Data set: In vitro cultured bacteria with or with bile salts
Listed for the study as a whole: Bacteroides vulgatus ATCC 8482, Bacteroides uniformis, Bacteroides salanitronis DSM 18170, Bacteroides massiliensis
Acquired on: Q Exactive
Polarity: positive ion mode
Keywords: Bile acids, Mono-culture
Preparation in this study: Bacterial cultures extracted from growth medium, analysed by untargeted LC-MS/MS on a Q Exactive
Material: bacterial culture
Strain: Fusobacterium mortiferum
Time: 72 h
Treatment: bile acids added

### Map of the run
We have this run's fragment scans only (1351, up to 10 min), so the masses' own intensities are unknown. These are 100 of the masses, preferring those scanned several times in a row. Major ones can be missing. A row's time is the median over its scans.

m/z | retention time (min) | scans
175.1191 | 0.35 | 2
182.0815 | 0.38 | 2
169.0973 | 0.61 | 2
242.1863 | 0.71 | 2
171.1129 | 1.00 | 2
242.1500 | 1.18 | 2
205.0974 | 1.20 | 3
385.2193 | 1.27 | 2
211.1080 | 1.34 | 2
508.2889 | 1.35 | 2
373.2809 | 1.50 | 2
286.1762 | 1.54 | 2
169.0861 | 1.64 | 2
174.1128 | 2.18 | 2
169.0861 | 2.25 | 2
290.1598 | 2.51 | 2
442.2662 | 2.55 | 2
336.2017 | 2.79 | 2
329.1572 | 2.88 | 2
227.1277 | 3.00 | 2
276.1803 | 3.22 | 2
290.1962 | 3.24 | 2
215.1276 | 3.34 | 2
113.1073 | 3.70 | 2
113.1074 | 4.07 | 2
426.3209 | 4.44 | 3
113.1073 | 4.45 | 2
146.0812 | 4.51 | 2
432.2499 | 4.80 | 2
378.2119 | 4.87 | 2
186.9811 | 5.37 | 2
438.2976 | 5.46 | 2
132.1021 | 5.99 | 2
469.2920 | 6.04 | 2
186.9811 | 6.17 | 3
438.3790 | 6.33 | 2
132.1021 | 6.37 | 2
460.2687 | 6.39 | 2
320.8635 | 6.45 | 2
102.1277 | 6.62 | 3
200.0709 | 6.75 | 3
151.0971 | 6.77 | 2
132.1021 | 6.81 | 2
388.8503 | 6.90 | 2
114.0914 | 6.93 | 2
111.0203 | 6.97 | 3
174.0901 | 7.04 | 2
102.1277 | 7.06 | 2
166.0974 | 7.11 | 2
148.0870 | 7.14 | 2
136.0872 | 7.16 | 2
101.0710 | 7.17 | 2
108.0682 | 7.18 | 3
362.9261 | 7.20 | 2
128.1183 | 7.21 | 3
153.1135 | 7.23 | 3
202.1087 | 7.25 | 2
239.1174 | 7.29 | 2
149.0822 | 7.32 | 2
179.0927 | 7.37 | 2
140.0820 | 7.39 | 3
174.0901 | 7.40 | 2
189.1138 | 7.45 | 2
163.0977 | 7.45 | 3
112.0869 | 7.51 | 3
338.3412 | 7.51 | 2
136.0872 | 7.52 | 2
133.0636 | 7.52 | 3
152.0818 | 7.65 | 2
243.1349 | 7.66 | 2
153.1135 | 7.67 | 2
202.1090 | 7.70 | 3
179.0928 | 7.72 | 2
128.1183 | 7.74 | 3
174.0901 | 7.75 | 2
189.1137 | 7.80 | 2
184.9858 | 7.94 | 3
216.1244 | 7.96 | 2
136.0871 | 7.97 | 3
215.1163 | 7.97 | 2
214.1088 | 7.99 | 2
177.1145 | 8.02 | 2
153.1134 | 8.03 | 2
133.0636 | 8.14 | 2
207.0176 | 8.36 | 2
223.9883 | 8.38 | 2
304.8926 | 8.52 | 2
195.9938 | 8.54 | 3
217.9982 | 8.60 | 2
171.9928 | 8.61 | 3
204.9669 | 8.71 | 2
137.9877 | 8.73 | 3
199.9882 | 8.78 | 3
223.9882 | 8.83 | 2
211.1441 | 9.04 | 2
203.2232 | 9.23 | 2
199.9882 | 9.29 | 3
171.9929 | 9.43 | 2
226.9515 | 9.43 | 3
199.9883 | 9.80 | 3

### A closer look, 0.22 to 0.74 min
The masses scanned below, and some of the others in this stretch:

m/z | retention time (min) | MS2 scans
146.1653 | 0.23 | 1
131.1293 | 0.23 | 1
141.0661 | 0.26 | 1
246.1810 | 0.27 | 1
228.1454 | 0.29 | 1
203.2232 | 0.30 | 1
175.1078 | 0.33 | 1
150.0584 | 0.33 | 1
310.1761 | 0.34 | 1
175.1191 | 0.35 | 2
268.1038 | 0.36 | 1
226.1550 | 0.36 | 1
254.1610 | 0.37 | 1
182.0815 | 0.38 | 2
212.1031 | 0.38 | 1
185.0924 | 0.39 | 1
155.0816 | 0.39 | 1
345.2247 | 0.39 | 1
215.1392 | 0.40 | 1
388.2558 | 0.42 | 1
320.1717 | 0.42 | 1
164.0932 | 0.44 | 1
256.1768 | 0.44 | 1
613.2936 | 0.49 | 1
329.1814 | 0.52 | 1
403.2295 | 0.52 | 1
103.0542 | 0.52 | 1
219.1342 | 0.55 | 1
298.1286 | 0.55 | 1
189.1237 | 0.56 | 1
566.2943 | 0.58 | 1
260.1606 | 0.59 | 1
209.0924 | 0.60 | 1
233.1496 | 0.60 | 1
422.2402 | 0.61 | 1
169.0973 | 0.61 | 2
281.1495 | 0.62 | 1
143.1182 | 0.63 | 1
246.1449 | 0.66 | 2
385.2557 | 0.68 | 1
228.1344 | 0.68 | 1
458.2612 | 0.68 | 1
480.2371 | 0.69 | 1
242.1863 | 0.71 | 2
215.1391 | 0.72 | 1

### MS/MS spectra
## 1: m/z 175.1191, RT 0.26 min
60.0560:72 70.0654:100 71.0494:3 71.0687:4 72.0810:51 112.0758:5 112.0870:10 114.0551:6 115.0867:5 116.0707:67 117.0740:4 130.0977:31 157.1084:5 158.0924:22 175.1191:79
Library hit: Arginine; C6H14N4O2; [M+H]+; N=C(N)NCCCC(N)C(=O)O. A positional isomer or stereoisomer could give the same spectrum.
Peak formulas, by exact mass: 70.0654 C4H8N+ | 72.0810 C4H10N+ | 112.0870 C5H10N3+ (CH5NO2 lost) | 115.0867 C5H11N2O+ (CH4N2O lost) | 116.0707 C5H10NO2+ from *CCCC(N)C(=O)O | 130.0977 C5H12N3O+ (CH3NO lost) | 157.1084 C6H13N4O+ (H2O lost) | 158.0924 C6H12N3O2+ (NH3 lost) | 175.1191 C6H15N4O2+ (precursor)

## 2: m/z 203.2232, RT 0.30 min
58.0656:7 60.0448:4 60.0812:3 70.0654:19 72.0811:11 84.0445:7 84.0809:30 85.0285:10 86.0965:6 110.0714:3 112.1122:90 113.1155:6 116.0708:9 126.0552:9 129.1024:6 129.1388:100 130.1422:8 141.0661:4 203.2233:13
Likely Spermine, NCCCNCCCCNCCCN (C10H26N4, [M+H]+).
Peak formulas, by exact mass: 58.0656 C3H8N+ | 70.0654 C4H8N+ | 72.0811 C4H10N+ | 84.0809 C5H10N+ | 86.0965 C5H12N+ | 129.1388 C7H17N2+ from *CCCCNCCCN | 203.2233 C10H27N4+ (precursor)
Chance of each structure for C10H26N4 [M+H]+: Spermine, NCCCNCCCCNCCCN 84% | other 16%

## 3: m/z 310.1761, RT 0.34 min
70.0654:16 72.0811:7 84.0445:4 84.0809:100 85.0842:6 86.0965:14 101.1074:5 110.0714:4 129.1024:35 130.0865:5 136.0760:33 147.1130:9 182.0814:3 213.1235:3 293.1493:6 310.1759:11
Tentatively H-Lys-Tyr-OH, NCCCCC(N)C(=O)NC(Cc1ccc(O)cc1)C(=O)O or a related isomer (C15H23N3O4, [M+H]+).
Peak formulas, by exact mass: 70.0654 C4H8N+ | 72.0811 C4H10N+ | 84.0445 C4H6NO+ | 84.0809 C5H10N+ | 86.0965 C5H12N+ | 101.1074 C5H13N2+ | 129.1024 C6H13N2O+ | 130.0865 C6H12NO2+ | 136.0760 C8H10NO+ | 147.1130 C6H15N2O2+ | 293.1493 C15H21N2O4+ (NH3 lost) | 310.1759 C15H24N3O4+ (precursor)
Chance of each structure for C15H23N3O4 [M+H]+: H-Lys-Tyr-OH, NCCCCC(N)C(=O)NC(Cc1ccc(O)cc1)C(=O)O 39% | tyrosyllysine, NCCCCC(NC(=O)C(N)Cc1ccc(O)cc1)C(=O)O 16% | other 45%

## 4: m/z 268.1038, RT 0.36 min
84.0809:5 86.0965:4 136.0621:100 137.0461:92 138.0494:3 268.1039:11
Likely Adenosine, Nc1ncnc2c1ncn2C1OC(CO)C(O)C1O (C10H13N5O4, [M+H]+).
Peak formulas, by exact mass: 84.0809 C5H10N+ | 136.0621 C5H6N5+ protonated adenine | 137.0461 C5H5N4O+ | 268.1039 C10H14N5O4+ (precursor)
Chance of each structure for C10H13N5O4 [M+H]+: Adenosine, Nc1ncnc2c1ncn2C1OC(CO)C(O)C1O 79% | other 21%

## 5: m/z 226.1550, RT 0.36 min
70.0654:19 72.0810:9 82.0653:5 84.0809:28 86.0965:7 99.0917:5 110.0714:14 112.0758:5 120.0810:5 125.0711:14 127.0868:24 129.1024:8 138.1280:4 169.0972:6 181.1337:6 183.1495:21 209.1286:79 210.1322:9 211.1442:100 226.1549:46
Composition C11H20N3O2+; not identified further.
Peak formulas, by exact mass: 70.0654 C4H8N+ | 72.0810 C4H10N+ | 82.0653 C5H8N+ | 84.0809 C5H10N+ | 86.0965 C5H12N+ | 99.0917 C5H11N2+ | 110.0714 C5H8N3+ | 112.0758 C6H10NO+ | 120.0810 C8H10N+ | 125.0711 C6H9N2O+ | 127.0868 C6H11N2O+ (C5H9NO lost) | 129.1024 C6H13N2O+ (C5H7NO lost) | 169.0972 C8H13N2O2+ (C3H7N lost) | 181.1337 C10H17N2O+ (CH3NO lost) | 183.1495 C10H19N2O+ (HNCO lost) | 209.1286 C11H17N2O2+ (NH3 lost) | 226.1549 C11H20N3O2+ (precursor)
Chance of each structure for C11H19N3O2 [M+H]+: NCCCCC1NC(=O)C2CCCN2C1=O 17% | other 83%

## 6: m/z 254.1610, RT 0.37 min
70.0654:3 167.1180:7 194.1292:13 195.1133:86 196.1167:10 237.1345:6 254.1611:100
Tentatively Verpacamide A, NC(N)=NCCCC1NC(=O)C2CCCN2C1=O or a related isomer (C11H19N5O2, [M+H]+). Likely class: Carboxylic acids and derivatives.
Peak formulas, by exact mass: 167.1180 C9H15N2O+ (C2H5N3O lost) | 194.1292 C10H16N3O+ (CH4N2O lost) | 195.1133 C10H15N2O2+ (CH5N3 lost) | 237.1345 C11H17N4O2+ (NH3 lost) | 254.1611 C11H20N5O2+ (precursor)

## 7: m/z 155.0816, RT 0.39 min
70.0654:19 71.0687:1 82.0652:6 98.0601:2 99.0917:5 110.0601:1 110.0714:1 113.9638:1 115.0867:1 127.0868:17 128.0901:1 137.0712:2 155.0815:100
Likely Cyclo-prolylglycine, O=C1NCC(=O)N2CCCC12 or a close isomer (C7H10N2O2, [M+H]+).
Peak formulas, by exact mass: 70.0654 C4H8N+ (C3H3NO2 lost) | 82.0652 C5H8N+ (C2H3NO2 lost) | 98.0601 C5H8NO+ (C2H3NO lost) | 99.0917 C5H11N2+ (C2O2 lost) | 110.0601 C6H8NO+ (CH3NO lost) | 127.0868 C6H11N2O+ (CO lost) | 137.0712 C7H9N2O+ (H2O lost) | 155.0815 C7H11N2O2+ (precursor)

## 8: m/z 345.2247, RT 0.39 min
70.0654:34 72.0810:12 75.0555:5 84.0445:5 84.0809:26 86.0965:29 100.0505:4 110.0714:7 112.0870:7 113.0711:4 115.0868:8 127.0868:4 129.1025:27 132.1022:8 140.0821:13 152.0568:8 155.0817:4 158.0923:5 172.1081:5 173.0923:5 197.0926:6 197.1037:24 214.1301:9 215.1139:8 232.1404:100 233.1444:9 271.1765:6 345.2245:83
Tentatively Gly-Arg-Ile, CCC(C)C(NC(=O)C(CCCN=C(N)N)NC(=O)CN)C(=O)O or a related isomer (C14H28N6O4, [M+H]+). Likely class: Polypeptides.
Peak formulas, by exact mass: 70.0654 C4H8N+ | 72.0810 C4H10N+ | 75.0555 C2H7N2O+ | 84.0445 C4H6NO+ | 84.0809 C5H10N+ | 86.0965 C5H12N+ | 100.0505 C3H6N3O+ | 110.0714 C5H8N3+ | 112.0870 C5H10N3+ | 113.0711 C5H9N2O+ | 115.0868 C5H11N2O+ | 127.0868 C6H11N2O+ | 129.1025 C6H13N2O+ | 132.1022 C6H14NO2+ | 140.0821 C6H10N3O+ | 152.0568 C5H6N5O+ | 155.0817 C7H11N2O2+ | 158.0923 C6H12N3O2+ | 172.1081 C7H14N3O2+ | 173.0923 C7H13N2O3+ | 197.0926 C9H13N2O3+ | 197.1037 C8H13N4O2+ | 214.1301 C8H16N5O2+ | 215.1139 C8H15N4O3+ | 232.1404 C8H18N5O3+ | 271.1765 C12H23N4O3+ (C2H6N2O lost) | 345.2245 C14H29N6O4+ (precursor)

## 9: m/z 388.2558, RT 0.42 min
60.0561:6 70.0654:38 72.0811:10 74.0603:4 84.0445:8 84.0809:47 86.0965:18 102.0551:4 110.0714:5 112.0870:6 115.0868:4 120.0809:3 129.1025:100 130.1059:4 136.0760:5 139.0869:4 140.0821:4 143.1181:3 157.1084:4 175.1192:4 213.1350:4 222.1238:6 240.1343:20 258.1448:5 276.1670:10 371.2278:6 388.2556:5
Tentatively Gln-Lys-Leu, CC(C)CC(NC(=O)C(CCCCN)NC(=O)C(N)CCC(N)=O)C(=O)O or a related isomer (C17H33N5O5, [M+H]+).
Peak formulas, by exact mass: 70.0654 C4H8N+ | 72.0811 C4H10N+ | 74.0603 C3H8NO+ | 84.0445 C4H6NO+ | 84.0809 C5H10N+ | 86.0965 C5H12N+ | 110.0714 C5H8N3+ | 112.0870 C5H10N3+ | 129.1025 C6H13N2O+ | 136.0760 C8H10NO+ | 157.1084 C6H13N4O+ | 213.1350 C9H17N4O2+ | 240.1343 C11H18N3O3+ | 258.1448 C11H20N3O4+ | 276.1670 C10H22N5O4+ | 371.2278 C17H31N4O5+ (NH3 lost) | 388.2556 C17H34N5O5+ (precursor)
Chance of each structure for C17H33N5O5 [M+H]+: Gln-Lys-Leu, CC(C)CC(NC(=O)C(CCCCN)NC(=O)C(N)CCC(N)=O)C(=O)O 7% | Gln-Lys-Ile, CCC(C)C(NC(=O)C(CCCCN)NC(=O)C(N)CCC(N)=O)C(=O)O 4% | other 89%

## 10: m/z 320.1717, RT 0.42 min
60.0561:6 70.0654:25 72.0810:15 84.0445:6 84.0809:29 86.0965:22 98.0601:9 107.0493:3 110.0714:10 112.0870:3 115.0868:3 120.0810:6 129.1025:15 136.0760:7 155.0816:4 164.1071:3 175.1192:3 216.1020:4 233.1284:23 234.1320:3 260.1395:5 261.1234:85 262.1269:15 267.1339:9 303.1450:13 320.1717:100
Mass differences fit NH3 to 303.1450. Candidate ion formulas, none certain: C15H22N5O3+ 0.90. The first would be C15H21N5O3 as [M+H]+. Under C15H22N5O3+: fragment formulas: 303.1450 C15H19N4O3+, 261.1234 C14H17N2O3+, 260.1395 C14H18N3O2+, 233.1284 C13H17N2O2+, 216.1020 C13H14NO2+, 155.0816 C7H11N2O2+, 136.0760 C8H10NO+, 129.1025 C6H13N2O+, 120.0810 C8H10N+, 112.0870 C5H10N3+, 110.0714 C5H8N3+, 98.0601 C5H8NO+, 86.0965 C5H12N+, 84.0809 C5H10N+, 84.0445 C4H6NO+, 72.0810 C4H10N+, 70.0654 C4H8N+.

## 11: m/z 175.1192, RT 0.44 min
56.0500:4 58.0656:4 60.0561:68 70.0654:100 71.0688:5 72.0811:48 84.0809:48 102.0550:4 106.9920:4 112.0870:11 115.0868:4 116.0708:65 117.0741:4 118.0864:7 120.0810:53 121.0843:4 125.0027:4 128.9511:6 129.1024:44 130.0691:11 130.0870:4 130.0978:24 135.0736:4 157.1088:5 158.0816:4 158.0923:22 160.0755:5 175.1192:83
Likely Arginine, NC(N)=NCCCC(N)C(=O)O (C6H14N4O2, [M+H]+).
Peak formulas, by exact mass: 56.0500 C3H6N+ | 70.0654 C4H8N+ | 72.0811 C4H10N+ | 84.0809 C5H10N+ (CH5N3O2 lost) | 102.0550 C4H8NO2+ from *CCC(N)C(=O)O | 112.0870 C5H10N3+ (CH5NO2 lost) | 116.0708 C5H10NO2+ from *CCCC(N)C(=O)O | 118.0864 C5H12NO2+ from *CCCC(N)C(=O)O | 130.0978 C5H12N3O+ (CH3NO lost) | 157.1088 C6H13N4O+ (H2O lost) | 158.0923 C6H12N3O2+ (NH3 lost) | 175.1192 C6H15N4O2+ (precursor)
Chance of each structure for C6H14N4O2 [M+H]+: Arginine, NC(N)=NCCCC(N)C(=O)O 79% | other 21%

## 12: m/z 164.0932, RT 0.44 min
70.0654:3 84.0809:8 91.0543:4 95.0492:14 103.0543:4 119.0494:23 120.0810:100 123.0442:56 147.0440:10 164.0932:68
By mass alone: 120.0810 C8H10N+, 95.0492 C6H7O+, 84.0809 C5H10N+. Possible markers: 120.0810 (phenylalanine immonium).

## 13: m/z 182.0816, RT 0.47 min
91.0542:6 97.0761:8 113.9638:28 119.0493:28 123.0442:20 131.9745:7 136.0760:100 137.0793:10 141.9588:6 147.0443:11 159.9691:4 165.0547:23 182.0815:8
C9H11NO3, [M+H]+: Tyrosine or an isomer (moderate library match). NC(Cc1ccc(O)cc1)C(=O)O.
Peak formulas, by exact mass: 91.0542 C7H7+ (C2H5NO3 lost) | 119.0493 C8H7O+ (CH5NO2 lost) | 123.0442 C7H7O2+ (C2H5NO lost) | 136.0760 C8H10NO+ (CH2O2 lost) | 147.0443 C9H7O2+ (H2O + NH3 lost) | 165.0547 C9H9O3+ (NH3 lost) | 182.0815 C9H12NO3+ (precursor)

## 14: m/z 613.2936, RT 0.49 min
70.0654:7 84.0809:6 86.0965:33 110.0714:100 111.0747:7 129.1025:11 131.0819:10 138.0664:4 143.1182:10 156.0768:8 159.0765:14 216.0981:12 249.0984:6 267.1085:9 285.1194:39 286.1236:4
By mass alone: 159.0765 C6H11N2O3+, 156.0768 C6H10N3O2+, 143.1182 C7H15N2O+, 131.0819 C5H11N2O2+, 129.1025 C6H13N2O+, 110.0714 C5H8N3+, 86.0965 C5H12N+, 84.0809 C5H10N+, 70.0654 C4H8N+. Possible markers: 110.0714 (histidine immonium), 86.0965 (leucine or isoleucine immonium). Candidate ion formulas, none certain: C24H45N4O14+ 0.24.

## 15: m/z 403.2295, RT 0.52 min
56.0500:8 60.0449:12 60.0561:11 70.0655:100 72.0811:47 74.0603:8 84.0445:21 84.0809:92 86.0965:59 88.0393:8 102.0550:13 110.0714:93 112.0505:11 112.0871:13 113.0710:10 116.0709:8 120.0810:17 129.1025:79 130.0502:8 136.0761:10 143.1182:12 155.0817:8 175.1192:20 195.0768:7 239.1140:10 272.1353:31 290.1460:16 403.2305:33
Tentatively Asp-Ile-Arg, CCC(C)C(NC(=O)C(N)CC(=O)O)C(=O)NC(CCCN=C(N)N)C(=O)O or a related isomer (C16H30N6O6, [M+H]+). This scan alone may not settle the call.
Peak formulas, by exact mass: 56.0500 C3H6N+ | 60.0449 C2H6NO+ | 70.0655 C4H8N+ | 72.0811 C4H10N+ | 74.0603 C3H8NO+ | 84.0445 C4H6NO+ | 84.0809 C5H10N+ | 86.0965 C5H12N+ | 88.0393 C3H6NO2+ | 102.0550 C4H8NO2+ | 110.0714 C5H8N3+ | 112.0505 C4H6N3O+ | 112.0871 C5H10N3+ | 113.0710 C5H9N2O+ | 116.0709 C5H10NO2+ | 120.0810 C8H10N+ | 129.1025 C6H13N2O+ | 130.0502 C5H8NO3+ | 136.0761 C8H10NO+ | 143.1182 C7H15N2O+ | 155.0817 C7H11N2O2+ | 175.1192 C6H15N4O2+ | 195.0768 C9H11N2O3+ | 239.1140 C10H15N4O3+ | 272.1353 C10H18N5O4+ | 290.1460 C10H20N5O5+ | 403.2305 C16H31N6O6+ (precursor)

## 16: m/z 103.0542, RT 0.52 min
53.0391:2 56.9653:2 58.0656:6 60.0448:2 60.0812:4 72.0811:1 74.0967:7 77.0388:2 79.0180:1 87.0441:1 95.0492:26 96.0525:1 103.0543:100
Composition C8H7+; not identified further. Another ion of the same compound would help confirm this.

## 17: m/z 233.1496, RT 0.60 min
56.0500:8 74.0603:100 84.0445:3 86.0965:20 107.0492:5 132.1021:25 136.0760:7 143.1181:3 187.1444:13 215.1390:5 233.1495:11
Likely formula C10H20N2O4 ([M+H]+, ion C10H21N2O4+).
Peak formulas, by exact mass: 56.0500 C3H6N+ | 74.0603 C3H8NO+ | 86.0965 C5H12N+ | 107.0492 C7H7O+ | 132.1021 C6H14NO2+ | 136.0760 C8H10NO+ | 187.1444 C9H19N2O2+ (CH2O2 lost) | 215.1390 C10H19N2O3+ (H2O lost) | 233.1495 C10H21N2O4+ (precursor)

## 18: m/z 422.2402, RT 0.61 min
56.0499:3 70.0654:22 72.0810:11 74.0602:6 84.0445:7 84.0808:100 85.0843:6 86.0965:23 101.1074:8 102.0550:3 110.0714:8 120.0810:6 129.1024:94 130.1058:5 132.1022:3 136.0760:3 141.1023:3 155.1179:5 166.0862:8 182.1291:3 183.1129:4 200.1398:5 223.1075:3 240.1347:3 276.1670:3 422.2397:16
Likely formula C20H31N5O5 ([M+H]+, ion C20H32N5O5+).
Peak formulas, by exact mass: 70.0654 C4H8N+ | 72.0810 C4H10N+ | 74.0602 C3H8NO+ | 84.0445 C4H6NO+ | 84.0808 C5H10N+ | 86.0965 C5H12N+ | 101.1074 C5H13N2+ | 110.0714 C5H8N3+ | 120.0810 C8H10N+ | 129.1024 C6H13N2O+ | 155.1179 C8H15N2O+ | 166.0862 C9H12NO2+ | 183.1129 C9H15N2O2+ | 200.1398 C9H18N3O2+ | 422.2397 C20H32N5O5+ (precursor)

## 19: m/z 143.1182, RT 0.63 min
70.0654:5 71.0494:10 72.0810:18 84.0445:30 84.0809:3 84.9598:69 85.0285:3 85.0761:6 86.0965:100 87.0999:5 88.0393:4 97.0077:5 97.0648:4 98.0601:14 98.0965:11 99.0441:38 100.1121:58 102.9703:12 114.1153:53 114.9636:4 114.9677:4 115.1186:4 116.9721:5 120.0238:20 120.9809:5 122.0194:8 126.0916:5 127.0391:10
Tentative composition C7H15N2O+. This scan alone may not settle the call.
Peak formulas, by exact mass: 70.0654 C4H8N+ (C3H7NO lost) | 71.0494 C4H7O+ (C3H8N2 lost) | 72.0810 C4H10N+ (C3H5NO lost) | 84.0445 C4H6NO+ (C3H9N lost) | 85.0761 C4H9N2+ (C3H6O lost) | 86.0965 C5H12N+ (C2H3NO lost) | 98.0601 C5H8NO+ (C2H7N lost) | 98.0965 C6H12N+ (CH3NO lost) | 100.1121 C6H14N+ (HNCO lost) | 126.0916 C7H12NO+ (NH3 lost)

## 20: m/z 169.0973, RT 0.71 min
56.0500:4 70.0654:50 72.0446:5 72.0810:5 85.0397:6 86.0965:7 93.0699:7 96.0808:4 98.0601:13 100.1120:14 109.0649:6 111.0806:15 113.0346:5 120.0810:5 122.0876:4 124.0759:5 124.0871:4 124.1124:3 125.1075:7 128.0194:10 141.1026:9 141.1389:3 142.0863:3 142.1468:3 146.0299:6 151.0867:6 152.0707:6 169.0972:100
Composition C8H13N2O2+; not identified further.
Peak formulas, by exact mass: 56.0500 C3H6N+ | 70.0654 C4H8N+ (C4H5NO2 lost) | 72.0446 C3H6NO+ (C5H7NO lost) | 72.0810 C4H10N+ (C4H3NO2 lost) | 85.0397 C3H5N2O+ (C5H8O lost) | 86.0965 C5H12N+ (C3HNO2 lost) | 93.0699 C7H9+ (CH4N2O2 lost) | 96.0808 C6H10N+ (C2H3NO2 lost) | 98.0601 C5H8NO+ (C3H5NO lost) | 109.0649 C7H9O+ (CH4N2O lost) | 111.0806 C7H11O+ (CH2N2O lost) | 113.0346 C4H5N2O2+ (C4H8 lost) | 124.0759 C7H10NO+ (CH3NO lost) | 125.1075 C7H13N2+ (CO2 lost) | 141.1026 C7H13N2O+ (CO lost) | 142.0863 C7H12NO2+ (HCN lost) | 151.0867 C8H11N2O+ (H2O lost) | 152.0707 C8H10NO2+ (NH3 lost) | 169.0972 C8H13N2O2+ (precursor)

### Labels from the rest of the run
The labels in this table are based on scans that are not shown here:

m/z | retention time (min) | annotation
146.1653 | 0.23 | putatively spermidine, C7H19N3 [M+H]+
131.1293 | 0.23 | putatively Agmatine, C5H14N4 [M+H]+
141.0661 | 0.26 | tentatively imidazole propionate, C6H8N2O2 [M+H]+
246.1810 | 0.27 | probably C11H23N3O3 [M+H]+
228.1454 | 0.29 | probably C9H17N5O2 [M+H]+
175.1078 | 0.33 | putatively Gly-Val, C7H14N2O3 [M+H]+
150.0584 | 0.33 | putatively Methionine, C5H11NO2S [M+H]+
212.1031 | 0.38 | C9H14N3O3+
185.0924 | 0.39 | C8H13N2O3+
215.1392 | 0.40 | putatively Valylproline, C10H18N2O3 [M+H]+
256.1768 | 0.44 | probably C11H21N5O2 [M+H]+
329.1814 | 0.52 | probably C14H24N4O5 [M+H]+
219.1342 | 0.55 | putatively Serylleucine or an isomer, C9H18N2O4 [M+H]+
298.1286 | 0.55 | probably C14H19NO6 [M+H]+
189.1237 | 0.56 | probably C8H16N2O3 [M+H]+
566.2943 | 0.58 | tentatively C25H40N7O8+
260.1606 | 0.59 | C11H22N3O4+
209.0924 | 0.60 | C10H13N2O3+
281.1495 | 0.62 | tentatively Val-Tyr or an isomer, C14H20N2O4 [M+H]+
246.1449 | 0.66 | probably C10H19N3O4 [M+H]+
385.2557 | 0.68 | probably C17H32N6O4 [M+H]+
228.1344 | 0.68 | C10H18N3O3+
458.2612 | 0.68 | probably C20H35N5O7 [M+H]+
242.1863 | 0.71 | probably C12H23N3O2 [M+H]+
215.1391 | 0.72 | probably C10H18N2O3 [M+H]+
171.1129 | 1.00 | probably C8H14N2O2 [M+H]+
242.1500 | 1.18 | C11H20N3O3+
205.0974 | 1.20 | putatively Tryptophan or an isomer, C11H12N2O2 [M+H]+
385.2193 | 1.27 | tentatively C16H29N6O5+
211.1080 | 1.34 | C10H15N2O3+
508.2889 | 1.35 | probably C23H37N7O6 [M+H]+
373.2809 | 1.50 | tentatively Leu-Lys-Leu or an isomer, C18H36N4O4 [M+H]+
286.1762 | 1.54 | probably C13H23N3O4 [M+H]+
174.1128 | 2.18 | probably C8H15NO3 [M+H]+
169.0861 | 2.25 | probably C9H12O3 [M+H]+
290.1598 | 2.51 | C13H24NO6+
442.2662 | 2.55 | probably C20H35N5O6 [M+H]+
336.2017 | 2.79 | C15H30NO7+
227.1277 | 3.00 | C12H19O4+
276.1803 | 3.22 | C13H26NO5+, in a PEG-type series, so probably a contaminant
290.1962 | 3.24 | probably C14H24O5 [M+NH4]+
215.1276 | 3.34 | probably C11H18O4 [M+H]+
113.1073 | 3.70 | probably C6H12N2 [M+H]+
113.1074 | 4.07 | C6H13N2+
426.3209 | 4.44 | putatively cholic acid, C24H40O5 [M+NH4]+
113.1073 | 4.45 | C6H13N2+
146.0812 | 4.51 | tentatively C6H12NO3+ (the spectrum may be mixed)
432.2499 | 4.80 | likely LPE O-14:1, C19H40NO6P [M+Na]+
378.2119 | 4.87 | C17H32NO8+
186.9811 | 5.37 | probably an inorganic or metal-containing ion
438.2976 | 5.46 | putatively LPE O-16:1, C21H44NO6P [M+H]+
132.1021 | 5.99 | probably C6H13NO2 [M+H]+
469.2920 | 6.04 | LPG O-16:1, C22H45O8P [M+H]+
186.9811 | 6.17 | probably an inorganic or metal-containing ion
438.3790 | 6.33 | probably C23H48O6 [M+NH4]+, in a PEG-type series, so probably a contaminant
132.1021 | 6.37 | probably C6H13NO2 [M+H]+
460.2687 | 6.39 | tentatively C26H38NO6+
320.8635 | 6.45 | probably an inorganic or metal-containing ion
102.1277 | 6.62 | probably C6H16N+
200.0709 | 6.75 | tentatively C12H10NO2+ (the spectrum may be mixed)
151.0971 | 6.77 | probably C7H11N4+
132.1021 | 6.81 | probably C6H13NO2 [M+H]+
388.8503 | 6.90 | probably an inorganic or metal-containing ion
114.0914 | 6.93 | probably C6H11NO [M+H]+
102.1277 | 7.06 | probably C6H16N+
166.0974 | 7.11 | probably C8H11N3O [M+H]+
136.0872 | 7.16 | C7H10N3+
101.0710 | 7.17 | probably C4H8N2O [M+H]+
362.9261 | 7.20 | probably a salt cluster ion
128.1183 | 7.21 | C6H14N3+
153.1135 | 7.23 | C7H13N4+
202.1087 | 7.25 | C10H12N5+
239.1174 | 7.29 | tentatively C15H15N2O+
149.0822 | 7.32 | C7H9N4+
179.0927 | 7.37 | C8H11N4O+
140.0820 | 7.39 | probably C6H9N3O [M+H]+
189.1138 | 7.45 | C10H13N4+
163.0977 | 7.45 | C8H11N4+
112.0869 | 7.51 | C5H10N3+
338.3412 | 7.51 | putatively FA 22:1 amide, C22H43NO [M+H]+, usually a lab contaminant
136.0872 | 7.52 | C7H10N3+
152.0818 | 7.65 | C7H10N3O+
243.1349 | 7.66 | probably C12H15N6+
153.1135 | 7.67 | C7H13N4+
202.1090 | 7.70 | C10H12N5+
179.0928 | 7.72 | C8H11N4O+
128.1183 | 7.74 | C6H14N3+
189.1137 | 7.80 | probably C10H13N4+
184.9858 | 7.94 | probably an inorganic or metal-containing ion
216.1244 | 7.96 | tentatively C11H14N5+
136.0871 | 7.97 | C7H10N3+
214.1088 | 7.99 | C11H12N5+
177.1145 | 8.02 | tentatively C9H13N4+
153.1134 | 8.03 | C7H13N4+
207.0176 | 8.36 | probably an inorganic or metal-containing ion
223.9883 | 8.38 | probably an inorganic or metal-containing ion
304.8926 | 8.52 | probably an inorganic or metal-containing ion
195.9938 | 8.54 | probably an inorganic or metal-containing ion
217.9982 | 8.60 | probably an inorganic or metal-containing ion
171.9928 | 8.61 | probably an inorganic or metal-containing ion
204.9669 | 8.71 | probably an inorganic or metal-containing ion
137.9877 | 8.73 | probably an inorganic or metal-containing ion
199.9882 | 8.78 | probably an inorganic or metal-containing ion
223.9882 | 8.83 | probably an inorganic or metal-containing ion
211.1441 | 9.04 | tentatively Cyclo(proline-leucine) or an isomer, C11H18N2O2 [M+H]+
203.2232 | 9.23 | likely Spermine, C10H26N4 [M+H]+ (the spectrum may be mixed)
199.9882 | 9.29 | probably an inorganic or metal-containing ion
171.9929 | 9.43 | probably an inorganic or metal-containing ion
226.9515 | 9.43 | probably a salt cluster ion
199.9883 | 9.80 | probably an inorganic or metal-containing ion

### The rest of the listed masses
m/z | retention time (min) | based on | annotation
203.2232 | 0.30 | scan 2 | likely Spermine, C10H26N4 [M+H]+
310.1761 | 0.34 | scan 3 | tentatively H-Lys-Tyr-OH or an isomer, C15H23N3O4 [M+H]+
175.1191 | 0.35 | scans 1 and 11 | putatively Arginine, C6H14N4O2 [M+H]+
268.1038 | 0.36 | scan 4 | likely Adenosine, C10H13N5O4 [M+H]+
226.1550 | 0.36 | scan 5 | C11H20N3O2+
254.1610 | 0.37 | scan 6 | tentatively Verpacamide A or an isomer, C11H19N5O2 [M+H]+
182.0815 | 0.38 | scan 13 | tentatively Tyrosine or an isomer, C9H11NO3 [M+H]+
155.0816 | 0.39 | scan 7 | likely Cyclo-prolylglycine or an isomer, C7H10N2O2 [M+H]+
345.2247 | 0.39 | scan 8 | tentatively Gly-Arg-Ile or an isomer, C14H28N6O4 [M+H]+
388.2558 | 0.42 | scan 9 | tentatively Gln-Lys-Leu or an isomer, C17H33N5O5 [M+H]+
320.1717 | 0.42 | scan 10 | unassigned
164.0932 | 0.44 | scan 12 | unassigned
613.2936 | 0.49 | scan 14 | unassigned
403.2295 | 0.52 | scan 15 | tentatively Asp-Ile-Arg or an isomer, C16H30N6O6 [M+H]+
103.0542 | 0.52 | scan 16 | probably C8H7+
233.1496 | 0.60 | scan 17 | probably C10H20N2O4 [M+H]+
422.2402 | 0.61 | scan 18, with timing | probably [M+H-2H2O]+ of the molecule that gives 458.2612 (C20H35N5O7)
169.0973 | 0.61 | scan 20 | C8H13N2O2+
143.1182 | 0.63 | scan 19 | tentatively C7H15N2O+
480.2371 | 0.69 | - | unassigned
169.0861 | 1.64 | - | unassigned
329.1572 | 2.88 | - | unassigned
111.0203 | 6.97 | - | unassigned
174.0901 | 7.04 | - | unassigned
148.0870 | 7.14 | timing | probably [M+H-H2O]+ of the molecule that gives 166.0974 (C8H11N3O)
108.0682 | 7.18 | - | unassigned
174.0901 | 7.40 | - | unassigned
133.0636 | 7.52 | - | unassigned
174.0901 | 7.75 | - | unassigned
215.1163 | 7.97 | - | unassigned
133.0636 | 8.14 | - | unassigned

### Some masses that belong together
- At 0.68 min, 2 masses probably come from one molecule, C20H35N5O7: 458.2612 [M+H]+ and 422.2402 [M+H-2H2O]+.
- At 7.11 min, 2 masses probably come from one molecule, C8H11N3O: 166.0974 [M+H]+ and 148.0870 [M+H-H2O]+.